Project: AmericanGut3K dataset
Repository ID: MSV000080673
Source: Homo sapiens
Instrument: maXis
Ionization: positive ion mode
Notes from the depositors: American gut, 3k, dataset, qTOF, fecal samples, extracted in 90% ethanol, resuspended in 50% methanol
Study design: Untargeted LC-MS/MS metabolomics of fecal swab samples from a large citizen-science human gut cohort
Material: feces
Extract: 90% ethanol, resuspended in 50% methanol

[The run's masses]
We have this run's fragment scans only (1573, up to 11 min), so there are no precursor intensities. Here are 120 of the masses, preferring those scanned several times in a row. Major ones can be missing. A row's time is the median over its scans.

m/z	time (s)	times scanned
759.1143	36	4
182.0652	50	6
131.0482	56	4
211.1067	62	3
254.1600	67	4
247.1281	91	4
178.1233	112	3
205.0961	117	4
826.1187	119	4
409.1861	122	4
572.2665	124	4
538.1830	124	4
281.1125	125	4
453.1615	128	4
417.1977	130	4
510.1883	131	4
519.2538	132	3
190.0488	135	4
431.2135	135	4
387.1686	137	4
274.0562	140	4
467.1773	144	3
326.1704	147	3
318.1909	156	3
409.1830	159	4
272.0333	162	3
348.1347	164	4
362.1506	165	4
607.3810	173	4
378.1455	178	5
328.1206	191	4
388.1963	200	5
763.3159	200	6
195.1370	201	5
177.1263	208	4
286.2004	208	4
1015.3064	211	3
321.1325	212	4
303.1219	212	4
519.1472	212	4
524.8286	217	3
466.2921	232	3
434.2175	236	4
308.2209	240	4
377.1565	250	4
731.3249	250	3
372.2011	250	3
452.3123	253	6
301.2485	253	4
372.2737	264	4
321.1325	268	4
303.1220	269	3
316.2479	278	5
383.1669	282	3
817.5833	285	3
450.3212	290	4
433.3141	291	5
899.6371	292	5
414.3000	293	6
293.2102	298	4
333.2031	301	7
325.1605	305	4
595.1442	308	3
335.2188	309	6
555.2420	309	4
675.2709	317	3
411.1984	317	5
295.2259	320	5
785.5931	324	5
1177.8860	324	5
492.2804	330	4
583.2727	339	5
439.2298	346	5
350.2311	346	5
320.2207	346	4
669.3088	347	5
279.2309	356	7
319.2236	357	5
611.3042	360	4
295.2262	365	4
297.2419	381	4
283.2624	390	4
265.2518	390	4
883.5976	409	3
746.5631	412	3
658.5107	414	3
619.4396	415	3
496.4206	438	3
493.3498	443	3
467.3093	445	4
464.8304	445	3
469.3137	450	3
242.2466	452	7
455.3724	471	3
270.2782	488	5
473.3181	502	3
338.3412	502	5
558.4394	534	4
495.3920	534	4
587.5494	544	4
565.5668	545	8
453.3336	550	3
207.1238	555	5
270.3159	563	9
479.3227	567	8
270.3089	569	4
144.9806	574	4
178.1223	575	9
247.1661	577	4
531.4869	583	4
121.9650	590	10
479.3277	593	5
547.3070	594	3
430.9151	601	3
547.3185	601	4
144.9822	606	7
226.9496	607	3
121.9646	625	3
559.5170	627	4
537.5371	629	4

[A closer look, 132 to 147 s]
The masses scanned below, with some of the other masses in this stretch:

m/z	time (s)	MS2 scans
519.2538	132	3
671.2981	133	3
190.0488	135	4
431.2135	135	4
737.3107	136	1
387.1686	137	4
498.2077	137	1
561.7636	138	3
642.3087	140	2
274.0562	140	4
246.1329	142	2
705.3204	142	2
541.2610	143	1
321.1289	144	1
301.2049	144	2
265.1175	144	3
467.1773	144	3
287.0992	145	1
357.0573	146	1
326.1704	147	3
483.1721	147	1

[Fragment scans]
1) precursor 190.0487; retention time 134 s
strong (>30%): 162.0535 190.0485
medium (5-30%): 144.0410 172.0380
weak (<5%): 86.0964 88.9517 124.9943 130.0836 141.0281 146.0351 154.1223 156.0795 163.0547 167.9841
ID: [M+H]+ of C10H7NO3; best candidate, uncertain: Kynurenic acid, O=C(O)c1cc(=O)c2ccccc2[nH]1. This scan alone may not settle the call.
Annotated peaks: 162.0535 = C9H8NO2+ (loss of CO); 172.0380 = C10H6NO2+ (loss of H2O); 190.0485 = C10H8NO3+ precursor
Candidates for C10H7NO3 [M+H]+, with the chance of each: Kynurenic acid, O=C(O)c1cc(=O)c2ccccc2[nH]1 0.53; 8-hydroxy-2-quinolinecarboxylic acid, O=C(O)c1ccc2cccc(O)c2n1 0.10; something else 0.37

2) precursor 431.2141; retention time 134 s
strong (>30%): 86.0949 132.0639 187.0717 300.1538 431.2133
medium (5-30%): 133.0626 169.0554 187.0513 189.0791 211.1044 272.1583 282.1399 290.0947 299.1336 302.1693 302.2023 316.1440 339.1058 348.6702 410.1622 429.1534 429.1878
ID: Ion formula C18H31N4O8+; adduct and structure open. This scan alone may not settle the call.

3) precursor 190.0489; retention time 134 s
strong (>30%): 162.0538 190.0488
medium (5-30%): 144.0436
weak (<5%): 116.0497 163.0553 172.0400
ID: [M+H]+ of C10H7NO3; best candidate, uncertain: Kynurenic acid, O=C(O)c1cc(=O)c2ccccc2[nH]1. This scan alone may not settle the call.
Annotated peaks: 116.0497 = C8H6N+ (loss of C2H2O3); 144.0436 = C9H6NO+ (loss of CH2O2); 162.0538 = C9H8NO2+ (loss of CO); 190.0488 = C10H8NO3+ precursor
Candidates for C10H7NO3 [M+H]+, with the chance of each: Kynurenic acid, O=C(O)c1cc(=O)c2ccccc2[nH]1 0.53; 8-hydroxy-2-quinolinecarboxylic acid, O=C(O)c1ccc2cccc(O)c2n1 0.10; something else 0.37

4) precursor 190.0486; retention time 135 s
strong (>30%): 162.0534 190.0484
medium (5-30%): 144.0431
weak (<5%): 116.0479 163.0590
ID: [M+H]+ of C10H7NO3, probably Kynurenic acid, O=C(O)c1cc(=O)c2ccccc2[nH]1.
Annotated peaks: 116.0479 = C8H6N+ (loss of C2H2O3); 144.0431 = C9H6NO+ (loss of CH2O2); 162.0534 = C9H8NO2+ (loss of CO); 190.0484 = C10H8NO3+ precursor
Candidates for C10H7NO3 [M+H]+, with the chance of each: Kynurenic acid, O=C(O)c1cc(=O)c2ccccc2[nH]1 0.79; 8-hydroxy-2-quinolinecarboxylic acid, O=C(O)c1ccc2cccc(O)c2n1 0.05; something else 0.16

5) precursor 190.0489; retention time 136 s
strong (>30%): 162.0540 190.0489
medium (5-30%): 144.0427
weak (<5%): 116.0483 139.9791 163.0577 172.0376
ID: [M+H]+ of C10H7NO3, probably Kynurenic acid, O=C(O)c1cc(=O)c2ccccc2[nH]1. Likely class: Quinolines and derivatives.
Annotated peaks: 116.0483 = C8H6N+ (loss of C2H2O3); 144.0427 = C9H6NO+ (loss of CH2O2); 162.0540 = C9H8NO2+ (loss of CO); 172.0376 = C10H6NO2+ (loss of H2O); 190.0489 = C10H8NO3+ precursor
Candidates for C10H7NO3 [M+H]+, with the chance of each: Kynurenic acid, O=C(O)c1cc(=O)c2ccccc2[nH]1 0.78; 8-hydroxy-2-quinolinecarboxylic acid, O=C(O)c1ccc2cccc(O)c2n1 0.05; something else 0.17

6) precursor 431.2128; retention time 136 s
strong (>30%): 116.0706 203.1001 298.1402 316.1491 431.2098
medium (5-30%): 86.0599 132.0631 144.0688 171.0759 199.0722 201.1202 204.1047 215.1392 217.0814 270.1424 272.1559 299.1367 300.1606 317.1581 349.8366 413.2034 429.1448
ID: Best ion formula, uncertain: C18H31N4O8+.
Annotated peaks: 86.0599 = C4H8NO+; 116.0706 = C5H10NO2+; 171.0759 = C7H11N2O3+; 199.0722 = C11H9N3O+•; 215.1392 = C13H17N3+•; 217.0814 = C8H13N2O5+; 270.1424 = C12H20N3O4+; 299.1367 = C17H19N2O3+; 316.1491 = C13H22N3O6+; 431.2098 = C18H31N4O8+ precursor

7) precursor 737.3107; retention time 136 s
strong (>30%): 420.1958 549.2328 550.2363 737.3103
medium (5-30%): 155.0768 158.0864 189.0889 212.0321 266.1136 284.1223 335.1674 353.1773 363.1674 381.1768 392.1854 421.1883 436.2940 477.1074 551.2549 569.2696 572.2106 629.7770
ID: Ranked ion formulas (unconfirmed): C35H49N2O15+ 0.10. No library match.

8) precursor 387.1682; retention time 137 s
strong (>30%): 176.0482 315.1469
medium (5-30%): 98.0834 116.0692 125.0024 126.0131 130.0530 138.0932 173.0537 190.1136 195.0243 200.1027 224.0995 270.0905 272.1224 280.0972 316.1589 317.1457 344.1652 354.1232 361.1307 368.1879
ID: Fragments with one fitting formula: 173.0537 C6H9N2O4+, 116.0692 C5H10NO2+. No formula scored well. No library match.

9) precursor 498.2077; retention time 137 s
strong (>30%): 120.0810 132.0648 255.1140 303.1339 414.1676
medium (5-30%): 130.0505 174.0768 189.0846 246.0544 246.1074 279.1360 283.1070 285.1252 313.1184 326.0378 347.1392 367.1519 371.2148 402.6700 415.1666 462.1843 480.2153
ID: Precursor loses 2 H2O to 462.1843. Fragments with one fitting formula: 132.0648 C5H10NO3+, 120.0810 C8H10N+. No formula scored well. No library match.

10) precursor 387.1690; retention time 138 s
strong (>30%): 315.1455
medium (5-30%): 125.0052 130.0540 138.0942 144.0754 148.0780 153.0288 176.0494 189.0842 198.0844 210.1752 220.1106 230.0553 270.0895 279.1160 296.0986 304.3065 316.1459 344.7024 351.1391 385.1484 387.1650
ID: Fragments with one fitting formula: 153.0288 C6H5N2O3+, 144.0754 C5H10N3O2+. No formula scored well. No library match.

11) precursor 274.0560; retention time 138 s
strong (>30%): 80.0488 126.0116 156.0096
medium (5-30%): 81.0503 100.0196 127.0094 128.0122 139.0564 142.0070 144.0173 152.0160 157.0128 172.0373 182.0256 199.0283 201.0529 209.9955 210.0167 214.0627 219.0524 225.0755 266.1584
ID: Fragments with one fitting formula: 80.0488 C5H6N+. No formula scored well. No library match.

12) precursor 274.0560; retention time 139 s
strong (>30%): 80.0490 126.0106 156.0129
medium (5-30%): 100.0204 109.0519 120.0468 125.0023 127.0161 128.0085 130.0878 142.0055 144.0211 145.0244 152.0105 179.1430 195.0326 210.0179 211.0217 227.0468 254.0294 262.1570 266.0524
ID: Fragments with one fitting formula: 80.0490 C5H6N+. No formula scored well. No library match.

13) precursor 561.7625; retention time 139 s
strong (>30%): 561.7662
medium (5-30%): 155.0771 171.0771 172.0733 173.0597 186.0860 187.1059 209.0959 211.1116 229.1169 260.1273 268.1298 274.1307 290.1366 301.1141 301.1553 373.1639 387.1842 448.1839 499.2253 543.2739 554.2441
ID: No formula scored well. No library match.

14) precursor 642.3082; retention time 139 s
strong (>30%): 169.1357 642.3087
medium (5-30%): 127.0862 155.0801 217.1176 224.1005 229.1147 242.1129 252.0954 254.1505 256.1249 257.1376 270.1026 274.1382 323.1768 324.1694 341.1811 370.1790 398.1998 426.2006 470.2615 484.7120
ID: Ion C27H44N7O11+, likely [M+H]+ of C27H43N7O11; structure open.
Annotated peaks: 127.0862 = C6H11N2O+; 155.0801 = C7H11N2O2+; 229.1147 = C8H15N5O3+•; 252.0954 = C11H14N3O4+; 324.1694 = C19H22N3O2+; 341.1811 = C15H25N4O5+; 642.3087 = C27H44N7O11+ precursor

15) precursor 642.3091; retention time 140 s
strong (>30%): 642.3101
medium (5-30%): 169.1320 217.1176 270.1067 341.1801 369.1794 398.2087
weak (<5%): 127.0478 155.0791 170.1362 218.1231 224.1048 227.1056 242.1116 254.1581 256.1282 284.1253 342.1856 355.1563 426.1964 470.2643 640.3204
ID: Ion C27H44N7O11+, likely [M+H]+ of C27H43N7O11; structure open.
Annotated peaks: 155.0791 = C5H9N5O+•; 169.1320 = C9H17N2O+; 224.1048 = C15H14NO+; 227.1056 = C15H15O2+; 242.1116 = C10H16N3O4+; 254.1581 = C10H24NO6+; 270.1067 = C11H16N3O5+; 369.1794 = C21H25N2O4+; 642.3101 = C27H44N7O11+ precursor

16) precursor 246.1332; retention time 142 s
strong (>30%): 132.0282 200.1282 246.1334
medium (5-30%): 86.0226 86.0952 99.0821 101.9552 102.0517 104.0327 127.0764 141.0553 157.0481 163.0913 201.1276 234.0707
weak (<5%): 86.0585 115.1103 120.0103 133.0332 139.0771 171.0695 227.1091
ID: Best ion formula, uncertain: C11H20NO5+. This scan alone may not settle the call.
Annotated peaks: 86.0226 = C3H4NO2+; 86.0952 = C5H12N+; 104.0327 = C3H6NO3+; 132.0282 = C4H6NO4+; 157.0481 = C7H9O4+ (loss of C4H11NO); 246.1334 = C11H20NO5+ precursor

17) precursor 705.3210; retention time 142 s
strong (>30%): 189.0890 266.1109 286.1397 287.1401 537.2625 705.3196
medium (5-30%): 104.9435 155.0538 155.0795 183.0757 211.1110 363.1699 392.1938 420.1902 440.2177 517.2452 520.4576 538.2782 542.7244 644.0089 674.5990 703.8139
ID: Ion C31H45N8O11+, likely [M+H]+ of C31H44N8O11; structure open. This scan alone may not settle the call.
Annotated peaks: 155.0538 = C4H11O6+; 183.0757 = C8H11N2O3+; 189.0890 = C12H13O2+; 211.1110 = C15H15O+; 392.1938 = C23H26N3O3+; 517.2452 = C22H37N4O10+; 705.3196 = C31H45N8O11+ precursor

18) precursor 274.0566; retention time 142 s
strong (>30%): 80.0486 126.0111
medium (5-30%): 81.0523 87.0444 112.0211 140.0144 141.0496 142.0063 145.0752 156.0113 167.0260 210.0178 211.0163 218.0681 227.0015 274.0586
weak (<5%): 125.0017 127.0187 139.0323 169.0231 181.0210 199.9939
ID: Fragments with one fitting formula: 87.0444 C4H7O2+, 80.0486 C5H6N+. No formula scored well. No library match.

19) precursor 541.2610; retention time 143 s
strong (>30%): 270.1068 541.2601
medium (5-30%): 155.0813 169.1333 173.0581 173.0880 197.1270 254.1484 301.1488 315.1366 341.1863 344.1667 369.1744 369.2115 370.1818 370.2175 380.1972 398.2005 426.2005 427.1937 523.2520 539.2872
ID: Ion C23H37N6O9+, likely [M+H]+ of C23H36N6O9; structure open. This scan alone may not settle the call.
Annotated peaks: 155.0813 = C7H11N2O2+; 169.1333 = C9H17N2O+; 173.0581 = C11H9O2+; 197.1270 = C10H17N2O2+; 254.1484 = C12H20N3O3+; 270.1068 = C11H16N3O5+; 369.1744 = C16H25N4O6+; 370.1818 = C13H28N3O9+; 398.2005 = C17H28N5O6+; 426.2005 = C21H26N6O4+•; 541.2601 = C23H37N6O9+ precursor

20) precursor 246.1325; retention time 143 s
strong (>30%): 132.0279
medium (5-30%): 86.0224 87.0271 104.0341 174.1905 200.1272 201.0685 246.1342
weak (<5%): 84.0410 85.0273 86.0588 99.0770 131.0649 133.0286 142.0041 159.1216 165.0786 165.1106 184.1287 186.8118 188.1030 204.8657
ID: Best ion formula, uncertain: C11H20NO5+. This scan alone may not settle the call.
Annotated peaks: 86.0224 = C3H4NO2+; 104.0341 = C3H6NO3+; 132.0279 = C4H6NO4+; 200.1272 = C10H18NO3+ (loss of CH2O2); 246.1342 = C11H20NO5+ precursor

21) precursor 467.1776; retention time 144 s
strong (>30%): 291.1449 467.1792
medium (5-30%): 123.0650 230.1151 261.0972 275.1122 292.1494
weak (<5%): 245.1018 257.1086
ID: Precursor loses C6H8O6 to 291.1449. Ranked ion formulas (unconfirmed): C23H28N2NaO7+ 0.12. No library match.

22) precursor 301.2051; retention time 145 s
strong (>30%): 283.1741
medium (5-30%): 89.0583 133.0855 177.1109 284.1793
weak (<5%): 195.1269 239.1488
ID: Fragments with one fitting formula: 89.0583 C4H9O2+. No formula scored well. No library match.

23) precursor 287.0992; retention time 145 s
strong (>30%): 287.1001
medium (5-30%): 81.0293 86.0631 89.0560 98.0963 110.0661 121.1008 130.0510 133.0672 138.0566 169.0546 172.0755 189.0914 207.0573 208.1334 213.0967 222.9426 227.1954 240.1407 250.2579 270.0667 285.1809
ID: Ion formula C13H16N2NaO4+; adduct and structure open. Another ion of the same compound would help confirm this.

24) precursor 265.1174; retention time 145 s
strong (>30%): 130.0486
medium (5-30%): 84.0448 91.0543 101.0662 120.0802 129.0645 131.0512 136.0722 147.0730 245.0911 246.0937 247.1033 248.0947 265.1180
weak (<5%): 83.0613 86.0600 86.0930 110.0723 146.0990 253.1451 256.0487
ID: Tentative: Phenylacetylglutamine (C13H16N2O4, [M+H]+), N=C(O)CCC(N=C(O)Cc1ccccc1)C(=O)O, or a close isomer.
Annotated peaks: 84.0448 = C4H6NO+; 91.0543 = C7H7+; 129.0645 = C5H9N2O2+; 130.0486 = C5H8NO3+; 265.1180 = C13H17N2O4+ precursor

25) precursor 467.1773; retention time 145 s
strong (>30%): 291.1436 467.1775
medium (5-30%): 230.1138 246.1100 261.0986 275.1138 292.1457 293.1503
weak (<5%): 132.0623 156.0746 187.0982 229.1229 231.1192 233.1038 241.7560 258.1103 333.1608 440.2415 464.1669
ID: Ion C20H27N4O9+, likely [M+H]+ of C20H26N4O9; structure open. This scan alone may not settle the call.
Annotated peaks: 261.0986 = C14H15NO4+•; 291.1436 = C14H19N4O3+; 467.1775 = C20H27N4O9+ precursor

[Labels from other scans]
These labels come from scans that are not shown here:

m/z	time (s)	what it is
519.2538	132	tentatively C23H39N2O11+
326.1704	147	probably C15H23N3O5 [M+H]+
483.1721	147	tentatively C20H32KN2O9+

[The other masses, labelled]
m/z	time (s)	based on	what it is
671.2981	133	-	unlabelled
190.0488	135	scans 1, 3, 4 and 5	likely Kynurenic acid, C10H7NO3 [M+H]+
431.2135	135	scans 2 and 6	probably C18H31N4O8+
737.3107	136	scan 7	unlabelled
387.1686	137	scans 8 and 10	unlabelled
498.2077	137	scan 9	unlabelled
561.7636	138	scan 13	unlabelled
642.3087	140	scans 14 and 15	probably C27H43N7O11 [M+H]+
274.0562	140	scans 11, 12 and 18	unlabelled
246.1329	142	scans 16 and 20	tentatively C11H20NO5+
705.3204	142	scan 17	probably C31H44N8O11 [M+H]+
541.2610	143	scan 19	probably C23H36N6O9 [M+H]+
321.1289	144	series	probably an ethoxylated polymer, one of a series 44.026 Da apart in neutral mass
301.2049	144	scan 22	unlabelled
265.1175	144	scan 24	tentatively Phenylacetylglutamine or an isomer, C13H16N2O4 [M+H]+
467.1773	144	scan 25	probably C20H26N4O9 [M+H]+
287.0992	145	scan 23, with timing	probably [M+Na]+ of the molecule that gives 265.1175 (tentatively Phenylacetylglutamine or an isomer)
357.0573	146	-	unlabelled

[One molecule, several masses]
- At 144 s, 2 masses probably come from one molecule, tentatively Phenylacetylglutamine or an isomer (C13H16N2O4): 265.1175 [M+H]+ and 287.0992 [M+Na]+.